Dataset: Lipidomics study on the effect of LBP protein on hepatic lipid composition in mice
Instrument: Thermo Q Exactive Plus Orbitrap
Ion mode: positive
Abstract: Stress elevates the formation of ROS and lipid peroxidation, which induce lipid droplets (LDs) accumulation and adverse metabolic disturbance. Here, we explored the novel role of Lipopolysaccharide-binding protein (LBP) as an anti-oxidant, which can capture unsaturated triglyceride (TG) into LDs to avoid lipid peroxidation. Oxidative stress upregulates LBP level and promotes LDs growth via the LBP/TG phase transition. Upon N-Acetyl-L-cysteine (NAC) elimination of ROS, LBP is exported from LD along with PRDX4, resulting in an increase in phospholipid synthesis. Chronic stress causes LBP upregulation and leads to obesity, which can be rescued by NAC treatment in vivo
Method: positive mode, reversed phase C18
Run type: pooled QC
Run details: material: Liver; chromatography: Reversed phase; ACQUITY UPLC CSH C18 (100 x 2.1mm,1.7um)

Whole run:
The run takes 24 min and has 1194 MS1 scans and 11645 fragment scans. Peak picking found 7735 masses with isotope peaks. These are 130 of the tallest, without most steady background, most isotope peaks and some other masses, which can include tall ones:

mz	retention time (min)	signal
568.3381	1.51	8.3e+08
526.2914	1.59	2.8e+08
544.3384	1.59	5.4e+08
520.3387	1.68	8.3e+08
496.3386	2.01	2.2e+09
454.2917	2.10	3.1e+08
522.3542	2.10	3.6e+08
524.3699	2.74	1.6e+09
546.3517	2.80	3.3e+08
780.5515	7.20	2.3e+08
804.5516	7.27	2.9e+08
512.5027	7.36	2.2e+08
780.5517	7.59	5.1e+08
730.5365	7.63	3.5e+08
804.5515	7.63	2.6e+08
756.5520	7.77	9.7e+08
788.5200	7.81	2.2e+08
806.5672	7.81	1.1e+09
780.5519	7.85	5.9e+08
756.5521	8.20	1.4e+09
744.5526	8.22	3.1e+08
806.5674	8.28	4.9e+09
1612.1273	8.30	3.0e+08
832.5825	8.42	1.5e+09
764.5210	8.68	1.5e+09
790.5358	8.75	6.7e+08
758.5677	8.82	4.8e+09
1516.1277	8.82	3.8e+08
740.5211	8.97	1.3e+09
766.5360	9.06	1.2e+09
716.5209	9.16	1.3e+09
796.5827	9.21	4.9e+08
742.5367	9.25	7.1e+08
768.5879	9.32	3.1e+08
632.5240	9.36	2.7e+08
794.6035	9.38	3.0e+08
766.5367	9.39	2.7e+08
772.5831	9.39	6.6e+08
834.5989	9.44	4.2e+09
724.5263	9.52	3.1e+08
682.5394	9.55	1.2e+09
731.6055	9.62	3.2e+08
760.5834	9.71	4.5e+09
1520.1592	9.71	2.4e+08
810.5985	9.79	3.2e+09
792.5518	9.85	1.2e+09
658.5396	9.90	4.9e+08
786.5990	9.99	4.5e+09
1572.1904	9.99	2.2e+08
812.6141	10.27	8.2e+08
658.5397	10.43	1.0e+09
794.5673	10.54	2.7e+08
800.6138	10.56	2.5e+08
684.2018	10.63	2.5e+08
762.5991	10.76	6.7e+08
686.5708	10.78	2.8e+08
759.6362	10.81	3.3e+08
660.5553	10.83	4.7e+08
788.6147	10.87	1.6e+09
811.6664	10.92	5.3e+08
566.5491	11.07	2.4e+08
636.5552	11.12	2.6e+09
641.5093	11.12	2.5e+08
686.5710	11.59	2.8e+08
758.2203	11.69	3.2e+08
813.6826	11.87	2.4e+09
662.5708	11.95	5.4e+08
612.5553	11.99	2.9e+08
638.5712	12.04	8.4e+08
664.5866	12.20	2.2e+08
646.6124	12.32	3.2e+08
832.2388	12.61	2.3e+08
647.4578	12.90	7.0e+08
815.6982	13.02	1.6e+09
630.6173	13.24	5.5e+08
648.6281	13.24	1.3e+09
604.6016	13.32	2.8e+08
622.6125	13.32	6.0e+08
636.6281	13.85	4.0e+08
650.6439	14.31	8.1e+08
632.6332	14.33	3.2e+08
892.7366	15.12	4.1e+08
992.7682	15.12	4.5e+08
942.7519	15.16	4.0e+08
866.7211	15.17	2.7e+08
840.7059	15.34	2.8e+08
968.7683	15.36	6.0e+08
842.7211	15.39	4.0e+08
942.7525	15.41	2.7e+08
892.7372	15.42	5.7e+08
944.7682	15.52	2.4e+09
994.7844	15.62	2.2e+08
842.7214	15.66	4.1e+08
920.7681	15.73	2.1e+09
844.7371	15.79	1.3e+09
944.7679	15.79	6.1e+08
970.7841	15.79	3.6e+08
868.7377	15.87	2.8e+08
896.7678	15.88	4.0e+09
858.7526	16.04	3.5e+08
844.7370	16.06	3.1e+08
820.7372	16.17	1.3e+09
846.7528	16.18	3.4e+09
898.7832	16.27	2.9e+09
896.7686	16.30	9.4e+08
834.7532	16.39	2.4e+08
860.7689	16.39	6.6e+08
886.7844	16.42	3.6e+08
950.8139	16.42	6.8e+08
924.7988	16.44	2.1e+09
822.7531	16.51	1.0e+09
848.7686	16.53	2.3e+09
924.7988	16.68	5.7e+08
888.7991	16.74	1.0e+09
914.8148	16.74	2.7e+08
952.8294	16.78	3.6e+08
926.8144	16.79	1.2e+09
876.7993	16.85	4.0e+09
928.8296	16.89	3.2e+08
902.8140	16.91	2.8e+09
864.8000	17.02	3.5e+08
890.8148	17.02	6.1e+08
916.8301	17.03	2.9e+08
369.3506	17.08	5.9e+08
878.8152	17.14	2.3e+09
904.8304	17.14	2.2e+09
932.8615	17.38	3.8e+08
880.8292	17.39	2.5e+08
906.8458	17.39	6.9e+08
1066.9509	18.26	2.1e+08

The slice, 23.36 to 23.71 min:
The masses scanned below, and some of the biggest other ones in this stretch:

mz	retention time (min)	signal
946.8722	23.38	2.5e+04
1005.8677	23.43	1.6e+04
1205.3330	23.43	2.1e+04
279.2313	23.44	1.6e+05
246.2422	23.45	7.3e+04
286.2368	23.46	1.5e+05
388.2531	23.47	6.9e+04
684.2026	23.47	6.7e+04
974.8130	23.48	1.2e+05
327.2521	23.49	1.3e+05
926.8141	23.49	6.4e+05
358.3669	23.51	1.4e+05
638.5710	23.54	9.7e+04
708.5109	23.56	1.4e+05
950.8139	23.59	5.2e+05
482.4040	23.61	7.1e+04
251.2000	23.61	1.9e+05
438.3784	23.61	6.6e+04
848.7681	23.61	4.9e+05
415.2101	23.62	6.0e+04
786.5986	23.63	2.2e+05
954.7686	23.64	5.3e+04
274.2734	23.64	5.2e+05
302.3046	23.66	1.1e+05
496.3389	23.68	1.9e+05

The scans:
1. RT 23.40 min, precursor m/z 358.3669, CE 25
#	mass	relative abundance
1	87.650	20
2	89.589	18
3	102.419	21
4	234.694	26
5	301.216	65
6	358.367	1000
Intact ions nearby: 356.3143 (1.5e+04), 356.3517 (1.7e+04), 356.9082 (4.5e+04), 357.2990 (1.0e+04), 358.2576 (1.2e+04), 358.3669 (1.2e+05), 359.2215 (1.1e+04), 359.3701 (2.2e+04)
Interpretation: Best ion formula, uncertain: C22H48NO2+. This scan alone may not settle the call.

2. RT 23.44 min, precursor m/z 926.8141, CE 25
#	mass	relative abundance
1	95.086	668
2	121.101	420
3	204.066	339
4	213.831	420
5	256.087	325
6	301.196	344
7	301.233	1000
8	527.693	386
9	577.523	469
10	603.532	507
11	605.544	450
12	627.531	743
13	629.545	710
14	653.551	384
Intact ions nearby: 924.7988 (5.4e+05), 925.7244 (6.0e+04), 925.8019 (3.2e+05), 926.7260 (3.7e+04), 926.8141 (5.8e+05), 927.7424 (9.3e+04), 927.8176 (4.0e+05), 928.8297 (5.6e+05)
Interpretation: The ion is C59H108NO6+.

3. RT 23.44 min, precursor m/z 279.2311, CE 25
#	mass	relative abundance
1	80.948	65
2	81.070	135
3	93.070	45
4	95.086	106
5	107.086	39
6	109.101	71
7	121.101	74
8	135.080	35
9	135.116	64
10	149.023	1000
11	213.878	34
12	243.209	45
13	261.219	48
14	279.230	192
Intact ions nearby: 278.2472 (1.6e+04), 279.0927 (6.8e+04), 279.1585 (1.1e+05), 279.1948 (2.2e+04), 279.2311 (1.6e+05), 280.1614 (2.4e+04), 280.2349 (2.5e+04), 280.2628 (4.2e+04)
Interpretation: The ion is C18H31O2+. The spectrum may be mixed.

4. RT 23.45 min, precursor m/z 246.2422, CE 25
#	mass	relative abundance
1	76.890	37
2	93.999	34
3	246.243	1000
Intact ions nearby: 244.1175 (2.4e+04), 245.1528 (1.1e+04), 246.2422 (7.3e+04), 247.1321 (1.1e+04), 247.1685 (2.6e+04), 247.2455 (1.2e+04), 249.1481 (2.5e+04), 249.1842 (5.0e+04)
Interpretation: Best ion formula, uncertain: C14H32NO2+. This scan alone may not settle the call.

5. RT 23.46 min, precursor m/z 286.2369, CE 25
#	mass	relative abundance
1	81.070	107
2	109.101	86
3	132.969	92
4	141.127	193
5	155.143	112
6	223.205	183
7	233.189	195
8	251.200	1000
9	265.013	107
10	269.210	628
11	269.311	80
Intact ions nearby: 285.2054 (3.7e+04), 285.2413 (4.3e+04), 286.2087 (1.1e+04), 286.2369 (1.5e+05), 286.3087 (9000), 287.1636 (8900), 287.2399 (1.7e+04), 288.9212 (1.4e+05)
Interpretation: Likely formula C16H28O3 ([M+NH4]+, ion C16H32NO3+).
Annotated peaks: 251.200 C16H27O2+ (H2O + NH3 lost); 233.189 C16H25O+ (2 H2O + NH3 lost); 223.205 C15H27O+ (CH5NO2 lost); 155.143 C10H19O+; 141.127 C9H17O+; 109.101 C8H13+; 81.070 C6H9+

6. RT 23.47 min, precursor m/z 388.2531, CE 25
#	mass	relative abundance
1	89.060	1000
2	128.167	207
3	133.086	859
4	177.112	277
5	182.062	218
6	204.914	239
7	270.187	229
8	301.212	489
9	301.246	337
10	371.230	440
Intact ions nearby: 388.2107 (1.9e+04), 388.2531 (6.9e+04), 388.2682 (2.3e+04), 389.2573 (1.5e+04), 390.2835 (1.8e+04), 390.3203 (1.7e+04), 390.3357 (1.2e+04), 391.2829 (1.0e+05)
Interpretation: [M+NH4]+ of C16H34O9; a weak lead is Octaethylene glycol, OCCOCCOCCOCCOCCOCCOCCOCCO or something close to it. This spectrum alone may not be enough to confirm it.
Annotated peaks: 371.230 C16H35O9+ (NH3 lost); 177.112 C8H17O4+; 133.086 C6H13O3+; 89.060 C4H9O2+
Ranked candidates for C16H34O9 [M+NH4]+: Octaethylene glycol, OCCOCCOCCOCCOCCOCCOCCOCCO 0.39; none of these 0.61

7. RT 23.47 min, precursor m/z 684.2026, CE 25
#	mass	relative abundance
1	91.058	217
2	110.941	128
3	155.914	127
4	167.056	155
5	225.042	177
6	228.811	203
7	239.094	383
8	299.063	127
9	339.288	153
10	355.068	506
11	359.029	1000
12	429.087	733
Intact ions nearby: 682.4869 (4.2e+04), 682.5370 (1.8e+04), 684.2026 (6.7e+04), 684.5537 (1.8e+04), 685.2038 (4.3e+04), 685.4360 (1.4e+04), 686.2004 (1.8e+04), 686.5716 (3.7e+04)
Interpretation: Likely siloxane background ion.

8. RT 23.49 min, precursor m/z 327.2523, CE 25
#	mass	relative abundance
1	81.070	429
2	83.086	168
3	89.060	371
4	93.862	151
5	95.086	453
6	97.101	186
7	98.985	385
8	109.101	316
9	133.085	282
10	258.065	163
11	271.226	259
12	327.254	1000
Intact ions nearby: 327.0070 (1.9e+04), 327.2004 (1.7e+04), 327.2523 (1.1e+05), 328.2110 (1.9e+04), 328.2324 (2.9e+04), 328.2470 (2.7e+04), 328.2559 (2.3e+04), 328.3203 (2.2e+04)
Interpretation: Best ion formula, uncertain: C19H35O4+.
Annotated peaks: 327.254 C19H35O4+ (precursor); 271.226 C16H31O3+ (C3H4O lost); 109.101 C8H13+; 97.101 C7H13+; 95.086 C7H11+; 83.086 C6H11+; 81.070 C6H9+

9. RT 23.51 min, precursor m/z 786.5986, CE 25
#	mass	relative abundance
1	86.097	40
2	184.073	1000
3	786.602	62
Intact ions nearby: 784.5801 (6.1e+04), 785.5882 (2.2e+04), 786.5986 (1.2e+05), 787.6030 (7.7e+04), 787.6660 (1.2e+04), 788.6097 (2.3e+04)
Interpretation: The ion is C44H85NO8P+. Likely class: Glycerophospholipids.
Annotated peaks: 786.602 C44H85NO8P+ (precursor); 184.073 C5H15NO4P+; 86.097 C5H12N+

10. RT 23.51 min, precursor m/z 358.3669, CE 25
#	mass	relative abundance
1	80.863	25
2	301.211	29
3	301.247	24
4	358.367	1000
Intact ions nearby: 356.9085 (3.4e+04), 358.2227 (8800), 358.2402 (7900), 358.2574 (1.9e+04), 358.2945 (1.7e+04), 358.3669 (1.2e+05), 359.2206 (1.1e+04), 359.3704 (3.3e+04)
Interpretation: Best ion formula, uncertain: C22H48NO2+. This scan alone may not settle the call.

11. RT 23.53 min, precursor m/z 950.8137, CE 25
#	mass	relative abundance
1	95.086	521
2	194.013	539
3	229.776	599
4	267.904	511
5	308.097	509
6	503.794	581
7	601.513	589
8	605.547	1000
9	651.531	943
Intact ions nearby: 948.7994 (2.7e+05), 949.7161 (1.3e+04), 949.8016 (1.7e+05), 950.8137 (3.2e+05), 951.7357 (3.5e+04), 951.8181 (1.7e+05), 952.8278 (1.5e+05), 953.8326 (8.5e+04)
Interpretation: Best ion formula, uncertain: C61H108NO6+.

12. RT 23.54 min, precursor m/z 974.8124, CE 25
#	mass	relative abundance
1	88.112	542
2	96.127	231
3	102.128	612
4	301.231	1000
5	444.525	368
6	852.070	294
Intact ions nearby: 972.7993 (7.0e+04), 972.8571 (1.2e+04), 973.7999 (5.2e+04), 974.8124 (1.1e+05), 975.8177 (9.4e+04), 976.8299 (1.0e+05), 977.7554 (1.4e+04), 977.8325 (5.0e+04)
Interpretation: Best ion formula, uncertain: C63H108NO6+. This scan alone may not settle the call. Much of the strong signal is not assigned to this ion.

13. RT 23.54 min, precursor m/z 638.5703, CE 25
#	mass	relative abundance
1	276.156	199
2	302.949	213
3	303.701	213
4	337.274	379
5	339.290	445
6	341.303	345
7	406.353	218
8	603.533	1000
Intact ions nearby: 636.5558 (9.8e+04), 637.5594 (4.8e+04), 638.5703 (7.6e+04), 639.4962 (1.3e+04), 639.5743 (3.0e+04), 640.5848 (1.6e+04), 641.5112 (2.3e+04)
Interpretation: The ion is C39H76NO5+. Likely class: Glycerolipids.
Annotated peaks: 603.533 C39H71O4+ (H2O + NH3 lost); 406.353 C22H48NO5+; 339.290 C21H39O3+; 337.274 C21H37O3+

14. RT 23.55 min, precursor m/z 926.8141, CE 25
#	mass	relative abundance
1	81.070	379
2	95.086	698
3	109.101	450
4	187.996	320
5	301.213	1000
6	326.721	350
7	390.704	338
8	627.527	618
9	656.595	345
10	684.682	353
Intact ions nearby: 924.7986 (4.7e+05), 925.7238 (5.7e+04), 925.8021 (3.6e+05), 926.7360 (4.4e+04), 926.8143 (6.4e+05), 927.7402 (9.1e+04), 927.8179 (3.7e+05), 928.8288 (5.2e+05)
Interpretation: Best ion formula, uncertain: C59H108NO6+.

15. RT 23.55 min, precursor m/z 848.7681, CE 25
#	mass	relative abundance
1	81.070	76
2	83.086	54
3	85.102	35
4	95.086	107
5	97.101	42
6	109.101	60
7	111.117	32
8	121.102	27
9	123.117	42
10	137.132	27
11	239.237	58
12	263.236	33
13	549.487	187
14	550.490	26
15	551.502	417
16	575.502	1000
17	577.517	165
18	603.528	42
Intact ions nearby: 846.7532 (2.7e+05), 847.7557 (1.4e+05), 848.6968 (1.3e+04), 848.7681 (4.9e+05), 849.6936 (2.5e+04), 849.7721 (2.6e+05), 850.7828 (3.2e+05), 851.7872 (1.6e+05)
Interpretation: [M+NH4]+ of TG 50:2, C53H98O6 (rule-based lipid annotation).
Annotated peaks: 575.502 C37H67O4+; 551.502 C35H67O4+; 549.487 C35H65O4+; 239.237 C16H31O+; 123.117 C9H15+; 109.101 C8H13+; 97.101 C7H13+; 95.086 C7H11+; 83.086 C6H11+; 81.070 C6H9+

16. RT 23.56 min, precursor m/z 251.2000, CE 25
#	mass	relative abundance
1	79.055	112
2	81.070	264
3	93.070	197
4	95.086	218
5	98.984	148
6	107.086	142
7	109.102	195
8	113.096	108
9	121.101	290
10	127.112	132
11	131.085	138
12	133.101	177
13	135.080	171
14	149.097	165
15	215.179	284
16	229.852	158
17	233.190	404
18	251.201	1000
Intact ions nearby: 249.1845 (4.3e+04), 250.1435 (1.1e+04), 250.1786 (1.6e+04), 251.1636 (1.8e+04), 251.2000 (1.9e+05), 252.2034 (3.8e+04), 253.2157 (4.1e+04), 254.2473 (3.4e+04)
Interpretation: The ion is C16H27O2+.
Annotated peaks: 251.201 C16H27O2+ (precursor); 233.190 C16H25O+ (H2O lost); 149.097 C10H13O+; 135.080 C9H11O+; 133.101 C10H13+; 131.085 C10H11+; 127.112 C8H15O+; 121.101 C9H13+; 113.096 C7H13O+; 109.102 C8H13+; 107.086 C8H11+; 95.086 C7H11+; 93.070 C7H9+; 81.070 C6H9+; 79.055 C6H7+

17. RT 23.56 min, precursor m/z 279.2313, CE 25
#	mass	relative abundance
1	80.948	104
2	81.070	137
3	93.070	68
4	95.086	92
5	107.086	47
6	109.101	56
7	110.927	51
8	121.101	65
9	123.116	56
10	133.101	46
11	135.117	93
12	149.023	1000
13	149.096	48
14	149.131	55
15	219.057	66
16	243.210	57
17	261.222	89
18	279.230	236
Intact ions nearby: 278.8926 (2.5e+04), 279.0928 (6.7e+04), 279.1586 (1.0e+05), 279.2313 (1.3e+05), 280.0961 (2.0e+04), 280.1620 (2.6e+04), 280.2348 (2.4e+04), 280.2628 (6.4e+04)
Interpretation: The ion is C18H31O2+. The spectrum may be mixed.

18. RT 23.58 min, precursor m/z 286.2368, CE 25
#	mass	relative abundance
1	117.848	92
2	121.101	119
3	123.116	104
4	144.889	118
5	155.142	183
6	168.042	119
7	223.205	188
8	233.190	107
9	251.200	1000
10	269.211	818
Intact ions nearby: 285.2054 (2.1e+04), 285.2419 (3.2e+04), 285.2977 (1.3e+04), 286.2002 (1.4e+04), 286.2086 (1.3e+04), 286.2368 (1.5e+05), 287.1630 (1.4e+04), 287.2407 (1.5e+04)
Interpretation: Likely formula C16H28O3 ([M+NH4]+, ion C16H32NO3+).
Annotated peaks: 269.211 C16H29O3+ (NH3 lost); 251.200 C16H27O2+ (H2O + NH3 lost); 233.190 C16H25O+ (2 H2O + NH3 lost); 223.205 C15H27O+ (CH5NO2 lost); 123.116 C9H15+; 121.101 C9H13+

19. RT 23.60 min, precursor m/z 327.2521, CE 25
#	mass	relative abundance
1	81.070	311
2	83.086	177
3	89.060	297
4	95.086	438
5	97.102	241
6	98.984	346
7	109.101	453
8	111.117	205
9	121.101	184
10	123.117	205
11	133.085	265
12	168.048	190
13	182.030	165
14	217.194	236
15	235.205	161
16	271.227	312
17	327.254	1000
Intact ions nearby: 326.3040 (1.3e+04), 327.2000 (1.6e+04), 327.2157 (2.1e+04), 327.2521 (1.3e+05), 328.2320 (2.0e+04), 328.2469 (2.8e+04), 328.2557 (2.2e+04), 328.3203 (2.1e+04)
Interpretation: Best ion formula, uncertain: C19H35O4+.
Annotated peaks: 327.254 C19H35O4+ (precursor); 271.227 C16H31O3+ (C3H4O lost); 235.205 C16H27O+ (C3H8O3 lost); 123.117 C9H15+; 121.101 C9H13+; 111.117 C8H15+; 109.101 C8H13+; 97.102 C7H13+; 95.086 C7H11+; 83.086 C6H11+; 81.070 C6H9+

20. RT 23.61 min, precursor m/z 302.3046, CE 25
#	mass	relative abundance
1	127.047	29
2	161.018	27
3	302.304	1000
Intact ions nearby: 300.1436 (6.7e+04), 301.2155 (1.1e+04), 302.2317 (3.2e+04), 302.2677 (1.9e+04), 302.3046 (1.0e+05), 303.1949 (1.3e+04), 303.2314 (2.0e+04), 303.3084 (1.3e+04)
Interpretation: Best ion formula, uncertain: C18H40NO2+. This scan alone may not settle the call.

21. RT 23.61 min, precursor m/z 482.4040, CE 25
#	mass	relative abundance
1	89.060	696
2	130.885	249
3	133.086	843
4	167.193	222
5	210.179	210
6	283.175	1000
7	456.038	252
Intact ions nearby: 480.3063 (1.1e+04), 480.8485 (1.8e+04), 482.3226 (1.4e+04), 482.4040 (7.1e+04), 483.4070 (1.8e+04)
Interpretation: [M+NH4]+ of C25H52O7; a weak lead is CCCCCCCCCCCCCOCCOCCOCCOCCOCCOCCO or something close to it. Likely class: Organooxygen compounds.
Annotated peaks: 283.175 C12H27O7+
Ranked candidates for C25H52O7 [M+NH4]+: CCCCCCCCCCCCCOCCOCCOCCOCCOCCOCCO 0.30; none of these 0.70

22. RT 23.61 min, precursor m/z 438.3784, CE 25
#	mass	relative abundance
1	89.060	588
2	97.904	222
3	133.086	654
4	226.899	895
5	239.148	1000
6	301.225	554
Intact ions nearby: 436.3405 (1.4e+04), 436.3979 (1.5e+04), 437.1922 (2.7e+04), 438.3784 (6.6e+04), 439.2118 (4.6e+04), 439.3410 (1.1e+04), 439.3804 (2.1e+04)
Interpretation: The ion is C23H52NO6+. This scan alone may not settle the call.

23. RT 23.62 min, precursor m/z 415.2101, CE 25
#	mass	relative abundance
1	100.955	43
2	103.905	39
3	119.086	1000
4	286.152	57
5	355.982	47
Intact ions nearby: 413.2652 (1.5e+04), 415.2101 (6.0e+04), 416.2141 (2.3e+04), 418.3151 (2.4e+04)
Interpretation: Best ion formula, uncertain: C24H31O6+.
Annotated peaks: 119.086 C9H11+

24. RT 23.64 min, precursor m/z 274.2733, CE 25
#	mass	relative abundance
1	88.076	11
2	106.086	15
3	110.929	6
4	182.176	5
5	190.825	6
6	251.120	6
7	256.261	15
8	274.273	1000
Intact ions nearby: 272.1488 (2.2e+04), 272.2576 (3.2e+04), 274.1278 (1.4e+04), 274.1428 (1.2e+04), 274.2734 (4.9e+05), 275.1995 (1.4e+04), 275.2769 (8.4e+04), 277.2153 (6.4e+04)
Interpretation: The ion is C16H36NO2+.

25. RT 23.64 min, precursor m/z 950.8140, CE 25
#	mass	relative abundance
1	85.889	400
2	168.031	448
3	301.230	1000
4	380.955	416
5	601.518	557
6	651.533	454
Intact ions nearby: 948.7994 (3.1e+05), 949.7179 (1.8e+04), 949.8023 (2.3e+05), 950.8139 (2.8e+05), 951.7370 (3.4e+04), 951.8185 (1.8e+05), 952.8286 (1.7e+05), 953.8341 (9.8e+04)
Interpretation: Best ion formula, uncertain: C61H108NO6+.

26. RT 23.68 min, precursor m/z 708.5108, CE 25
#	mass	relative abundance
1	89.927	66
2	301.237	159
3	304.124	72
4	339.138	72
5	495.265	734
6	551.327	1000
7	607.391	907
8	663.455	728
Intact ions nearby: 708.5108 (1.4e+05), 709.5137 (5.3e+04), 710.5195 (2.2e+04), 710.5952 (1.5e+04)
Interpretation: Mass differences fit C2H7N to 663.455. Formula candidates: C44H71NO4P+, score 0.15.

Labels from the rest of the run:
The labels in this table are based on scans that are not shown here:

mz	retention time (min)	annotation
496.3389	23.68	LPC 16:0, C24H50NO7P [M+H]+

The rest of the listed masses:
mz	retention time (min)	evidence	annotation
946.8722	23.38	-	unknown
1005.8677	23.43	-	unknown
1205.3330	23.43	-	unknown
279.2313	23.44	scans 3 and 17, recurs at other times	probably C18H31O2+ (the spectrum may be mixed) (perhaps background, or a peak's tail)
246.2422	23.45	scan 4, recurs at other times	tentatively C14H32NO2+ (perhaps background, or a peak's tail)
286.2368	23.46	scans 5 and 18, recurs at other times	probably C16H28O3 [M+NH4]+ (perhaps background, or a peak's tail)
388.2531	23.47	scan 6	tentatively Octaethylene glycol or an isomer, C16H34O9 [M+NH4]+, usually a lab contaminant
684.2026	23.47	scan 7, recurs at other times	probably a siloxane background ion (perhaps background, or a peak's tail)
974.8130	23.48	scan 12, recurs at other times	tentatively C63H108NO6+ (the spectrum may be mixed) (perhaps background, or a peak's tail)
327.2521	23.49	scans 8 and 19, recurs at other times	tentatively C19H35O4+ (perhaps background, or a peak's tail)
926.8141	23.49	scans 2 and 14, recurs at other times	probably C59H108NO6+ (perhaps background, or a peak's tail)
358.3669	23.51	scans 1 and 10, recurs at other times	tentatively C22H48NO2+ (perhaps background, or a peak's tail)
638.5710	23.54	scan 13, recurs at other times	C39H76NO5+ (perhaps background, or a peak's tail)
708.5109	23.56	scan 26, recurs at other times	unknown (perhaps background, or a peak's tail)
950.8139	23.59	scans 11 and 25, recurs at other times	tentatively C61H108NO6+ (perhaps background, or a peak's tail)
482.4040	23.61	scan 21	tentatively CCCCCCCCCCCCCOCCOCCOCCOCCOCCOCCO or an isomer, C25H52O7 [M+NH4]+, usually a lab contaminant
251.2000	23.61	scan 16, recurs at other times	C16H27O2+ (perhaps background, or a peak's tail)
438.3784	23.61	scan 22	probably C23H52NO6+
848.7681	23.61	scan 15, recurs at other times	TG 50:2, C53H98O6 [M+NH4]+ (perhaps background, or a peak's tail)
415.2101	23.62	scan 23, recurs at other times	tentatively C24H31O6+ (perhaps background, or a peak's tail)
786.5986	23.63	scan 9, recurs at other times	C44H85NO8P+ (perhaps background, or a peak's tail)
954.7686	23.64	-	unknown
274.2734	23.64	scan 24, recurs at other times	probably C16H36NO2+ (perhaps background, or a peak's tail)
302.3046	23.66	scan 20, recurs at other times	tentatively C18H40NO2+ (perhaps background, or a peak's tail)